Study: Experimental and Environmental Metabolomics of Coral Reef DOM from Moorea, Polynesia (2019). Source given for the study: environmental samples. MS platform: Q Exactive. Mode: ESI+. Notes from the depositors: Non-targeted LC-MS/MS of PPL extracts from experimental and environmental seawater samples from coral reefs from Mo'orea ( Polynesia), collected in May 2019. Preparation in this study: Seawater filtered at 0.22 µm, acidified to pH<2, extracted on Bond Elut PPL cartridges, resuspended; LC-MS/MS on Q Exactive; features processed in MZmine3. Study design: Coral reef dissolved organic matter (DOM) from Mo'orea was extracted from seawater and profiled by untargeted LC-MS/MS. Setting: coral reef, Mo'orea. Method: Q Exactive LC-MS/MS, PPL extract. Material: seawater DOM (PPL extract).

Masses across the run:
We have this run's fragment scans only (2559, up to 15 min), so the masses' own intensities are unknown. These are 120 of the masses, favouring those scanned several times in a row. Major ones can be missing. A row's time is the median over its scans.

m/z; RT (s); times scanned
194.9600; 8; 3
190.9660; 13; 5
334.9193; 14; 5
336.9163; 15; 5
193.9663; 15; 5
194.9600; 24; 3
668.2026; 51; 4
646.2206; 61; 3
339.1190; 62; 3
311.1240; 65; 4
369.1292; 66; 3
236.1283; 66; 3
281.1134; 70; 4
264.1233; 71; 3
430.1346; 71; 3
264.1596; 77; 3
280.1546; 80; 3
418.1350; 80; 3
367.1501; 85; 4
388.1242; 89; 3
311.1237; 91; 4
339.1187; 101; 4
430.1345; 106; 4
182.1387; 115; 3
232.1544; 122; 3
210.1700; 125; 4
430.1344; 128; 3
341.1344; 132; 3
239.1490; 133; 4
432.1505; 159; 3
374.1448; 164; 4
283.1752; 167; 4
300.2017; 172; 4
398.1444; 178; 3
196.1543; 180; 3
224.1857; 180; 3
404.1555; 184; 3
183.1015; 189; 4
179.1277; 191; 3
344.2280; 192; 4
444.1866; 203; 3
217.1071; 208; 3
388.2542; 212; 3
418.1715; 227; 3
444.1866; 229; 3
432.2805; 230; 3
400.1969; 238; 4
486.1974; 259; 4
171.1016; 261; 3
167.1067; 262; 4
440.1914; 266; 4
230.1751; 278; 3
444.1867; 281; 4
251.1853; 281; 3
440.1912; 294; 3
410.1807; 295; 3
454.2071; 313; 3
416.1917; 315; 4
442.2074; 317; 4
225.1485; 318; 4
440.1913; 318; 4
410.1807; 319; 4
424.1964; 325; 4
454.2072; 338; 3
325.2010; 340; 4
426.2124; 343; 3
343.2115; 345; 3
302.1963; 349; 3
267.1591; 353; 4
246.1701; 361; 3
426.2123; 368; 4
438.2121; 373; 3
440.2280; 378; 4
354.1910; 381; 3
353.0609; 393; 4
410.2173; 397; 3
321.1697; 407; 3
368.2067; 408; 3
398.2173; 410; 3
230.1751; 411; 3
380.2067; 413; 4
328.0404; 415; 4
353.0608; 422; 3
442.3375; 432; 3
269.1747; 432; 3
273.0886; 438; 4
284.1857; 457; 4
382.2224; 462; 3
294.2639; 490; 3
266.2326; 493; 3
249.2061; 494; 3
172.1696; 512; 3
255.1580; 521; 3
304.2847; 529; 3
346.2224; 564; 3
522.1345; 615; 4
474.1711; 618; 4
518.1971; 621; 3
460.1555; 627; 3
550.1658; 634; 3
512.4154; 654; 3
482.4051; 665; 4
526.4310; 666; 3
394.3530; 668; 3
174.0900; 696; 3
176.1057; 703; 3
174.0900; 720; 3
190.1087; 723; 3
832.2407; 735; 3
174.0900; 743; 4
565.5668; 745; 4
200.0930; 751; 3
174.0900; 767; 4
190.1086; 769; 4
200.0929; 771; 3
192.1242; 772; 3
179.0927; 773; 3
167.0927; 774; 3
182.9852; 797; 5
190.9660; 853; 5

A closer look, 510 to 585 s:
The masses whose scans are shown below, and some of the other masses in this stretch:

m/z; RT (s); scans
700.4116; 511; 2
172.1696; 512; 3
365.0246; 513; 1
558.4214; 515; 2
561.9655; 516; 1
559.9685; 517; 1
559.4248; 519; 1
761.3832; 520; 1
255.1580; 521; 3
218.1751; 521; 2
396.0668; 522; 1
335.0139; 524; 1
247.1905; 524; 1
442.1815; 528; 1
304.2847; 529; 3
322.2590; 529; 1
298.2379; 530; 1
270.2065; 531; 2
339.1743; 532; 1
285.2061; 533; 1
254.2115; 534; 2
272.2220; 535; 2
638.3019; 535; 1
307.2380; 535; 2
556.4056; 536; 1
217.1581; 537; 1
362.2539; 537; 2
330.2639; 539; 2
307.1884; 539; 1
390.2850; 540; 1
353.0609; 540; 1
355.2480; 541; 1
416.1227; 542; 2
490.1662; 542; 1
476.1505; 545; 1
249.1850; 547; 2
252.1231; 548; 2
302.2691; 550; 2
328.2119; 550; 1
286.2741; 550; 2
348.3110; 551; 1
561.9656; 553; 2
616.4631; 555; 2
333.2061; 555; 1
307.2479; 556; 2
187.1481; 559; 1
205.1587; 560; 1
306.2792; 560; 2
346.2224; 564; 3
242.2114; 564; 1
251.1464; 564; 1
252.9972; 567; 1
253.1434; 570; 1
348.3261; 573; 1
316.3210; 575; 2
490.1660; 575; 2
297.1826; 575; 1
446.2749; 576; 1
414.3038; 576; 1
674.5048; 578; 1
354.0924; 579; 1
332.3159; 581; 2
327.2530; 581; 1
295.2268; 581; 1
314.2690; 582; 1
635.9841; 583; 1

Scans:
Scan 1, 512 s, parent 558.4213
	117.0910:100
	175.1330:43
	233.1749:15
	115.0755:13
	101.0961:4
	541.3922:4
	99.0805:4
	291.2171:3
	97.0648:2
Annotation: [M+NH4]+ of C27H56O10; best candidate, uncertain: PPG (9), CC(O)COC(C)COC(C)COC(C)COC(C)COC(C)COC(C)COC(C)COC(C)CO. Estimated probability 0.67. Likely class: Organooxygen compounds.
Peak formulas, by exact mass: 115.0755 = C6H11O2+; 117.0910 = C6H13O2+; 175.1330 = C9H19O3+; 233.1749 = C12H25O4+
Chance of each structure for C27H56O10 [M+NH4]+: PPG (9), CC(O)COC(C)COC(C)COC(C)COC(C)COC(C)COC(C)COC(C)COC(C)CO: 0.67; none of these: 0.33

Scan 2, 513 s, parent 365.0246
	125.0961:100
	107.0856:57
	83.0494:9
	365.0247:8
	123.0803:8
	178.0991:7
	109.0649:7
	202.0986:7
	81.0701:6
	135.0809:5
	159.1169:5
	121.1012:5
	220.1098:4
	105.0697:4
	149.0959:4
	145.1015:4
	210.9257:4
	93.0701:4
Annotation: Fragments with one fitting formula: 135.0809 C9H11O+, 125.0961 C8H13O+, 123.0803 C8H11O+, 109.0649 C7H9O+, 107.0856 C8H11+, 83.0494 C5H7O+, 81.0701 C6H9+. Tentative formulas, best first: C14H14BrN4O3+ 0.19; C17H14ClO5S+ 0.09. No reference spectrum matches.

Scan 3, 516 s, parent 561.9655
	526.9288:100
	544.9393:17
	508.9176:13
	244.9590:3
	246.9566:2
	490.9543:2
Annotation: Reads as inorganic or metal-containing ion. Estimated probability 0.80.

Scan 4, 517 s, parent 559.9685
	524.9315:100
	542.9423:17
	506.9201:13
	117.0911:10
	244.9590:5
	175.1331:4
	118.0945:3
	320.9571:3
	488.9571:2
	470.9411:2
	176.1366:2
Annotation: Reads as inorganic or metal-containing ion. Estimated probability 0.80.

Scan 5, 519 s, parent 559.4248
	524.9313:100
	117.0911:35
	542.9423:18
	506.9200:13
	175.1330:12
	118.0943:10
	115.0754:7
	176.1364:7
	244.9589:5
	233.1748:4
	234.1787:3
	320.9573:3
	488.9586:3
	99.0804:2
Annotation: Best ion formula, uncertain: C27H60NO10+. What was isolated is the M+1 isotope of that ion.

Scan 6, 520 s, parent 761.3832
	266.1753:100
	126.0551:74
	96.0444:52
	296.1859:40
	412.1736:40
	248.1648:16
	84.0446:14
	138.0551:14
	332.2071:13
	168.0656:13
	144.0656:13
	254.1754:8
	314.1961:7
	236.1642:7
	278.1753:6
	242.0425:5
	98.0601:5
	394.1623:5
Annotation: Fragments with one fitting formula: 168.0656 C8H10NO3+, 144.0656 C6H10NO3+, 138.0551 C7H8NO2+, 126.0551 C6H8NO2+, 98.0601 C5H8NO+, 96.0444 C5H6NO+, 84.0446 C4H6NO+. No confident formula. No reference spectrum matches.

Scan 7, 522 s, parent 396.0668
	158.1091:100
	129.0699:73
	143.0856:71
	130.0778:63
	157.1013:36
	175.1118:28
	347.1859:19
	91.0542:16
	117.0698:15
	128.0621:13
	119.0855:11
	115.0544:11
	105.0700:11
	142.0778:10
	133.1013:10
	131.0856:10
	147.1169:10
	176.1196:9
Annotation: Fragments with one fitting formula: 157.1013 C12H13+, 147.1169 C11H15+, 143.0856 C11H11+, 133.1013 C10H13+, 131.0856 C10H11+, 129.0699 C10H9+, 119.0855 C9H11+, 117.0698 C9H9+, 115.0544 C9H7+, 105.0700 C8H9+, 91.0542 C7H7+. Often a marker: 91.0542 (benzyl or tropylium); isomers are possible. Tentative formulas, best first: C11H20NNaO11P+ 0.15; C18H19ClNO5S+ 0.12. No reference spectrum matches.

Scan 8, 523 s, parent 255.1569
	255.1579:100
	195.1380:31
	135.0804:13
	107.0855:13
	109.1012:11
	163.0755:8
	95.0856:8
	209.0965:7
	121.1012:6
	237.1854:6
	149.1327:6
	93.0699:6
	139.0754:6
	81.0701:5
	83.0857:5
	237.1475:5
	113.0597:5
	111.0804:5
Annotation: C12H24NaO4+; most likely C12H24O4 as [M+Na]+. No structure assigned. Estimated probability 0.73.
Peak formulas, by exact mass: 81.0701 = C6H9+; 83.0857 = C6H11+; 93.0699 = C7H9+; 95.0856 = C7H11+; 107.0855 = C8H11+; 109.1012 = C8H13+; 111.0804 = C7H11O+; 113.0597 = C6H9O2+; 121.1012 = C9H13+; 135.0804 = C9H11O+; 139.0754 = C8H11O2+; 149.1327 = C11H17+; 195.1380 = C12H19O2+; 255.1579 = precursor

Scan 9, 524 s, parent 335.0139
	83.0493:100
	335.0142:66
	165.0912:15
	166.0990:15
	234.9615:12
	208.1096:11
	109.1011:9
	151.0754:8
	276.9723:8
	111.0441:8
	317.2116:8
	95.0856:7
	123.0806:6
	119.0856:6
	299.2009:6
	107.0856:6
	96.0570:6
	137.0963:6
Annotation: Fragments with one fitting formula: 123.0806 C8H11O+, 119.0856 C9H11+, 111.0441 C6H7O2+, 109.1011 C8H13+, 107.0856 C8H11+, 95.0856 C7H11+, 83.0493 C5H7O+. Tentative formulas, best first: C9H13NaO10P+ 0.26. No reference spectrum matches.

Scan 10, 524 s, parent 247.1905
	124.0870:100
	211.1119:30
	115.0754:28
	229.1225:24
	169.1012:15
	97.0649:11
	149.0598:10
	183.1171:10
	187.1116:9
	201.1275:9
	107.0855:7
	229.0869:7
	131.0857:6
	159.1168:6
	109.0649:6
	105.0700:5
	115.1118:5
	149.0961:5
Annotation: Best ion formula, uncertain: C13H27O4+. This ion alone may not settle the call.

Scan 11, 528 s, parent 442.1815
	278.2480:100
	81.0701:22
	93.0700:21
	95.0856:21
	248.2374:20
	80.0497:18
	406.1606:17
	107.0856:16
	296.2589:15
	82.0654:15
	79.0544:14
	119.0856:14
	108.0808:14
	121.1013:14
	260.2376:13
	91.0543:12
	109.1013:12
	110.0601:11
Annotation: Precursor loses 2 H2O to 406.1606. Fragments with one fitting formula: 121.1013 C9H13+, 119.0856 C9H11+, 110.0601 C6H8NO+, 109.1013 C8H13+, 108.0808 C7H10N+, 107.0856 C8H11+, 95.0856 C7H11+, 93.0700 C7H9+, 91.0543 C7H7+, 82.0654 C5H8N+, 81.0701 C6H9+, 80.0497 C5H6N+, 79.0544 C6H7+. No confident formula. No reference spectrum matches.

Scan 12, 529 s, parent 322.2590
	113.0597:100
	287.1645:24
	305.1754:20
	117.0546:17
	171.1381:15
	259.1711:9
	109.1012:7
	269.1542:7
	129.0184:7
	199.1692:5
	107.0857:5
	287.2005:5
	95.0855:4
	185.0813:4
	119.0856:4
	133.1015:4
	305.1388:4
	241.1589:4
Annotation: C16H36NO5+; most likely C16H32O5 as [M+NH4]+. No structure assigned. A better scan would help confirm this. Estimated probability 0.90.
Peak formulas, by exact mass: 95.0855 = C7H11+; 107.0857 = C8H11+; 109.1012 = C8H13+; 113.0597 = C6H9O2+; 117.0546 = C5H9O3+; 119.0856 = C9H11+; 133.1015 = C10H13+; 171.1381 = C10H19O2+

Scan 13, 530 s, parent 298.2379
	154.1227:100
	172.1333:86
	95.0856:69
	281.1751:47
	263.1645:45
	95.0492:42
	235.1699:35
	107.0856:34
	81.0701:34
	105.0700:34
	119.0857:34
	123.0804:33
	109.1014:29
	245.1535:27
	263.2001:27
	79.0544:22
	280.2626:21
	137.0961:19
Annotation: Best ion formula, uncertain: C17H32NO3+. Estimated probability 0.84.
Peak formulas, by exact mass: 79.0544 = C6H7+; 81.0701 = C6H9+; 95.0492 = C6H7O+; 95.0856 = C7H11+; 105.0700 = C8H9+; 107.0856 = C8H11+; 109.1014 = C8H13+; 119.0857 = C9H11+; 123.0804 = C8H11O+; 137.0961 = C9H13O+; 154.1227 = C9H16NO+; 172.1333 = C9H18NO2+; 235.1699 = C15H23O2+; 263.2001 = C17H27O2+ (H2O + NH3 lost)

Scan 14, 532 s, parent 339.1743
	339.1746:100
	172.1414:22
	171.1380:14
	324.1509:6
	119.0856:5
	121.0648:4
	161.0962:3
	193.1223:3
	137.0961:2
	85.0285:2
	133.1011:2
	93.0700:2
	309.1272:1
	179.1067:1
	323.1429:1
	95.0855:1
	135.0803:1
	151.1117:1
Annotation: Fragments with one fitting formula: 171.1380 C10H19O2+, 137.0961 C9H13O+, 135.0803 C9H11O+, 133.1011 C10H13+, 121.0648 C8H9O+, 119.0856 C9H11+, 95.0855 C7H11+, 93.0700 C7H9+, 85.0285 C4H5O2+. No confident formula. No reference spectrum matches.

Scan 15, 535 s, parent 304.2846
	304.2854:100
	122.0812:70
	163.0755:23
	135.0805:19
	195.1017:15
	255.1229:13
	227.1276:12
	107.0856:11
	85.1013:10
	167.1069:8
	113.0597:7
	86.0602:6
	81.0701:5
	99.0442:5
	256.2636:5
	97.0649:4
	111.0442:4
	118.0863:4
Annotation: C17H38NO3+; most likely C17H37NO3 as [M+H]+. No structure assigned. Estimated probability 0.71.
Peak formulas, by exact mass: 81.0701 = C6H9+; 85.1013 = C6H13+; 86.0602 = C4H8NO+; 97.0649 = C6H9O+; 99.0442 = C5H7O2+; 107.0856 = C8H11+; 113.0597 = C6H9O2+; 118.0863 = C5H12NO2+; 122.0812 = C4H12NO3+; 256.2636 = C16H34NO+ (CH4O2 lost); 304.2854 = precursor
Chance of each structure for C17H37NO3 [M+H]+: N,N-bis(2-hydroxyethyl)tridecan-1-amine oxide, CCCCCCCCCCCCC[N+]([O-])(CCO)CCO: 0.25; none of these: 0.75

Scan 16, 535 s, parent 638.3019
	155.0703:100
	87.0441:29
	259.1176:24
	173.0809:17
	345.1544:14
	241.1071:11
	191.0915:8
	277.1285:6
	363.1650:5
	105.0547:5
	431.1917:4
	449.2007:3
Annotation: [M+NH4]+ of C28H44O15, probably CC(O)CC(=O)OC(C)CC(=O)OC(C)CC(=O)OC(C)CC(=O)OC(C)CC(=O)OC(C)CC(=O)OC(C)CC(=O)O. Estimated probability 0.75. Likely class: Carboxylic acids and derivatives.
Peak formulas, by exact mass: 87.0441 = C4H7O2+; 105.0547 = C4H9O3+; 155.0703 = C8H11O3+; 173.0809 = C8H13O4+; 191.0915 = C8H15O5+; 241.1071 = C12H17O5+; 259.1176 = C12H19O6+; 277.1285 = C12H21O7+; 345.1544 = C16H25O8+; 363.1650 = C16H27O9+; 431.1917 = C20H31O10+
Chance of each structure for C28H44O15 [M+NH4]+: CC(O)CC(=O)OC(C)CC(=O)OC(C)CC(=O)OC(C)CC(=O)OC(C)CC(=O)OC(C)CC(=O)OC(C)CC(=O)O: 0.75; none of these: 0.25

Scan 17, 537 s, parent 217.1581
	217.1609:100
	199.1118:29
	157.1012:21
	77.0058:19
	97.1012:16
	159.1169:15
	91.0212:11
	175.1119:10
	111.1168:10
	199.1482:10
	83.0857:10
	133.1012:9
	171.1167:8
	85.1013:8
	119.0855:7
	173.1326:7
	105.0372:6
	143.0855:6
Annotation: Precursor loses H2O to 199.1482, C3H6 to 175.1119, C2H6O to 171.1167. Fragments with one fitting formula: 173.1326 C13H17+, 171.1167 C13H15+, 159.1169 C12H15+, 157.1012 C12H13+, 143.0855 C11H11+, 133.1012 C10H13+, 119.0855 C9H11+, 111.1168 C8H15+, 97.1012 C7H13+, 85.1013 C6H13+, 83.0857 C6H11+. No confident formula. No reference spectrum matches.

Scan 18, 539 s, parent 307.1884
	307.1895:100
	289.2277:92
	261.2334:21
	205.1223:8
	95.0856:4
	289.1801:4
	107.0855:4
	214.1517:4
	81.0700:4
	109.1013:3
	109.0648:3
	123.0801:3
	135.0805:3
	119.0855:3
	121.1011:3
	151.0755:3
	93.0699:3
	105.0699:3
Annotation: Best ion formula, uncertain: C16H28NaO4+.

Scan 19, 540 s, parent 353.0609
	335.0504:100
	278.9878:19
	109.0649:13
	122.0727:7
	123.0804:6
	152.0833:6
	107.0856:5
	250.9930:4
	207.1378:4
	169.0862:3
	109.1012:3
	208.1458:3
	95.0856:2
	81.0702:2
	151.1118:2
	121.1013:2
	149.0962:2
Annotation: Precursor loses H2O to 335.0504. Tentative formulas, best first: C10H19NaO10P+ 0.60; C14H13N2O9+ 0.25. Top candidate: [M+Na]+ of C10H19O10P. If C10H19NaO10P+: assigned product ions: 335.0504 C10H17NaO9P+, 278.9878 C6H9NaO9P+, 250.9930 C5H9NaO8P+, 123.0804 C8H11O+, 109.0649 C7H9O+, 107.0856 C8H11+. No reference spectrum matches.

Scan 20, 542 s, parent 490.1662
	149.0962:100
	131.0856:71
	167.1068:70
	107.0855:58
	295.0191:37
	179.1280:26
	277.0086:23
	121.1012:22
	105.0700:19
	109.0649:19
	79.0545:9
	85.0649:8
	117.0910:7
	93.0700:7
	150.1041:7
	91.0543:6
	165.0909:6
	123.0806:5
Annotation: Fragments with one fitting formula: 167.1068 C10H15O2+, 149.0962 C10H13O+, 131.0856 C10H11+, 123.0806 C8H11O+, 121.1012 C9H13+, 117.0910 C6H13O2+, 109.0649 C7H9O+, 107.0855 C8H11+, 105.0700 C8H9+, 93.0700 C7H9+, 91.0543 C7H7+, 85.0649 C5H9O+, 79.0545 C6H7+. No confident formula. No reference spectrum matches.

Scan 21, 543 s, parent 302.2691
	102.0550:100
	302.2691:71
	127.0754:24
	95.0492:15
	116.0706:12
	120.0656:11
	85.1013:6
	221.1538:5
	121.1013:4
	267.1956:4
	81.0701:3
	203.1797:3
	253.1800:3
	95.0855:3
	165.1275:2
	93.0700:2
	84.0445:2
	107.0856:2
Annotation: Likely CCCCCCCCCCCCCNC(C(=O)O)C(C)O or a close isomer (C17H35NO3, [M+H]+). Estimated probability 0.78.
Peak formulas, by exact mass: 85.1013 = C6H13+; 95.0492 = C6H7O+; 102.0550 = C4H8NO2+; 116.0706 = C5H10NO2+; 120.0656 = C4H10NO3+; 121.1013 = C9H13+; 127.0754 = C7H11O2+; 302.2691 = precursor
Chance of each structure for C17H35NO3 [M+H]+: CCCCCCCCCCCCCNC(C(=O)O)C(C)O: 0.22; none of these: 0.78

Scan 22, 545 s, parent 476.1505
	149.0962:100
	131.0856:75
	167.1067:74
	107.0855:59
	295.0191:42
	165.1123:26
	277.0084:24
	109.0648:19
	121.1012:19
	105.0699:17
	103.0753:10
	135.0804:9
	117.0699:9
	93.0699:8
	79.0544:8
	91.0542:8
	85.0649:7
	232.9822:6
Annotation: Fragments with one fitting formula: 167.1067 C10H15O2+, 165.1123 C7H17O4+, 149.0962 C10H13O+, 135.0804 C9H11O+, 131.0856 C10H11+, 121.1012 C9H13+, 117.0699 C9H9+, 109.0648 C7H9O+, 107.0855 C8H11+, 105.0699 C8H9+, 103.0753 C5H11O2+, 93.0699 C7H9+, 91.0542 C7H7+, 85.0649 C5H9O+, 79.0544 C6H7+. No confident formula. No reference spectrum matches.

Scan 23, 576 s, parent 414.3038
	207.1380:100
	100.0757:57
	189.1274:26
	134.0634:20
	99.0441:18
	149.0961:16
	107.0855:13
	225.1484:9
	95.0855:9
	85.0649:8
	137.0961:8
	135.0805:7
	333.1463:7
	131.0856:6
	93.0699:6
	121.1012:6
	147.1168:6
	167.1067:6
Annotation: Formula C23H43NO3S ([M+H]+), rings plus double bonds: 3. No structure assigned.
Peak formulas, by exact mass: 85.0649 = C5H9O+; 93.0699 = C7H9+; 95.0855 = C7H11+; 99.0441 = C5H7O2+; 100.0757 = C5H10NO+; 107.0855 = C8H11+; 121.1012 = C9H13+; 131.0856 = C10H11+; 134.0634 = C5H12NOS+; 135.0805 = C9H11O+; 137.0961 = C9H13O+; 147.1168 = C11H15+; 149.0961 = C10H13O+; 167.1067 = C10H15O2+; 189.1274 = C13H17O+; 207.1380 = C13H19O2+; 225.1484 = C13H21O3+

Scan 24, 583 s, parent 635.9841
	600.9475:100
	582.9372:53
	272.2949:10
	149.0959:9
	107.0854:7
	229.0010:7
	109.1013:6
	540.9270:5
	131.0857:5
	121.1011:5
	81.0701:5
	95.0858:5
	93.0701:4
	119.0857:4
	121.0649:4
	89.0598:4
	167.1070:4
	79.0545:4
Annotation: Precursor loses H2O + NH3 to 600.9475. Fragments with one fitting formula: 149.0959 C10H13O+, 131.0857 C10H11+, 109.1013 C8H13+, 107.0854 C8H11+. Tentative formulas, best first: C13H20NO24P2+ 0.09. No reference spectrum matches.

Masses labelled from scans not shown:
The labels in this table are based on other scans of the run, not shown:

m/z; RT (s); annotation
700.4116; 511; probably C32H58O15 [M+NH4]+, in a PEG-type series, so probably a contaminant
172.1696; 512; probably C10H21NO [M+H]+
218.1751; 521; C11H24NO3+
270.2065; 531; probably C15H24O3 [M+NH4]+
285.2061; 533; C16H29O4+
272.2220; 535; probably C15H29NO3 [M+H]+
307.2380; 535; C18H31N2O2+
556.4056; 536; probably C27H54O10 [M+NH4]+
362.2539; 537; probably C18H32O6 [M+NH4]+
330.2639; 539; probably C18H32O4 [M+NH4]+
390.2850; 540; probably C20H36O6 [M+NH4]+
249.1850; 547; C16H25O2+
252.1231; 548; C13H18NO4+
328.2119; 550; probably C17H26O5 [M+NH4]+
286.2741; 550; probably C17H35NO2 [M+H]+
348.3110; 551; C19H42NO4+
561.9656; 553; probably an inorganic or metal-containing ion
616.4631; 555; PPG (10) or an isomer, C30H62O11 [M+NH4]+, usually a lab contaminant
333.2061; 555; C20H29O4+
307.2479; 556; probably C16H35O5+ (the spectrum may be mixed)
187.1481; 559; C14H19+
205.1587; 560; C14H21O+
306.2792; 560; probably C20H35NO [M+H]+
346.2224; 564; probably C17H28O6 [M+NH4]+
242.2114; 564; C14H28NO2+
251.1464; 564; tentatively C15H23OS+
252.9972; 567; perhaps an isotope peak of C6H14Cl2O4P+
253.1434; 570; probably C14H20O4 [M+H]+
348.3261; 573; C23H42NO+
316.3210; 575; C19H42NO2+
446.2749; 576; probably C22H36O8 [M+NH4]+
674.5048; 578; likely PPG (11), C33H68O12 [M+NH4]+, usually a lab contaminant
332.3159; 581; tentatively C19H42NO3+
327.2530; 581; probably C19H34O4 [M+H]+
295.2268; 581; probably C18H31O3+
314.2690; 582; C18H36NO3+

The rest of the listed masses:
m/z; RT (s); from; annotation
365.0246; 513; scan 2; no label
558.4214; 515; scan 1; tentatively PPG (9), C27H56O10 [M+NH4]+, usually a lab contaminant
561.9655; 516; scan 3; probably an inorganic or metal-containing ion
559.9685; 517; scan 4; probably an inorganic or metal-containing ion
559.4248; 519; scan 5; perhaps an isotope peak of C27H60NO10+
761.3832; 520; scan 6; no label
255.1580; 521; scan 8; probably C12H24O4 [M+Na]+
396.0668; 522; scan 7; no label
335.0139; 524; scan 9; no label
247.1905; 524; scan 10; tentatively C13H27O4+
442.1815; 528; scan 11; no label
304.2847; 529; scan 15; probably C17H37NO3 [M+H]+
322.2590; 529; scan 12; probably C16H32O5 [M+NH4]+
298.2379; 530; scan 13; tentatively C17H32NO3+
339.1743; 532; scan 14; no label
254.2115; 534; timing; probably [M+H-H2O]+ of the molecule that gives 272.2220 (C15H29NO3)
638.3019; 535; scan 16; likely CC(O)CC(=O)OC(C)CC(=O)OC(C)CC(=O)OC(C)CC(=O)OC(C)CC(=O)OC(C)CC(=O)OC(C)CC(=O)O, C28H44O15 [M+NH4]+, usually a lab contaminant
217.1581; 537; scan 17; no label
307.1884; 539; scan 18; tentatively C16H28NaO4+
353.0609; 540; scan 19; no label
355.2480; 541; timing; probably [M+H-H2O]+ of the molecule that gives 390.2850 (C20H36O6)
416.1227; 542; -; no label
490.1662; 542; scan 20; no label
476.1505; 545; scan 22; no label
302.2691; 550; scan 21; likely CCCCCCCCCCCCCNC(C(=O)O)C(C)O or an isomer, C17H35NO3 [M+H]+
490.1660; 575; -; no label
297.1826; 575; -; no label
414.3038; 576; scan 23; probably C23H43NO3S [M+H]+
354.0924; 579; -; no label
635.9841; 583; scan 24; no label

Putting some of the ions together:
- At 535 s, 2 masses probably come from one molecule, C15H29NO3: 272.2220 [M+H]+ and 254.2115 [M+H-H2O]+.
- At 540 s, 2 masses probably come from one molecule, C20H36O6: 390.2850 [M+NH4]+ and 355.2480 [M+H-H2O]+.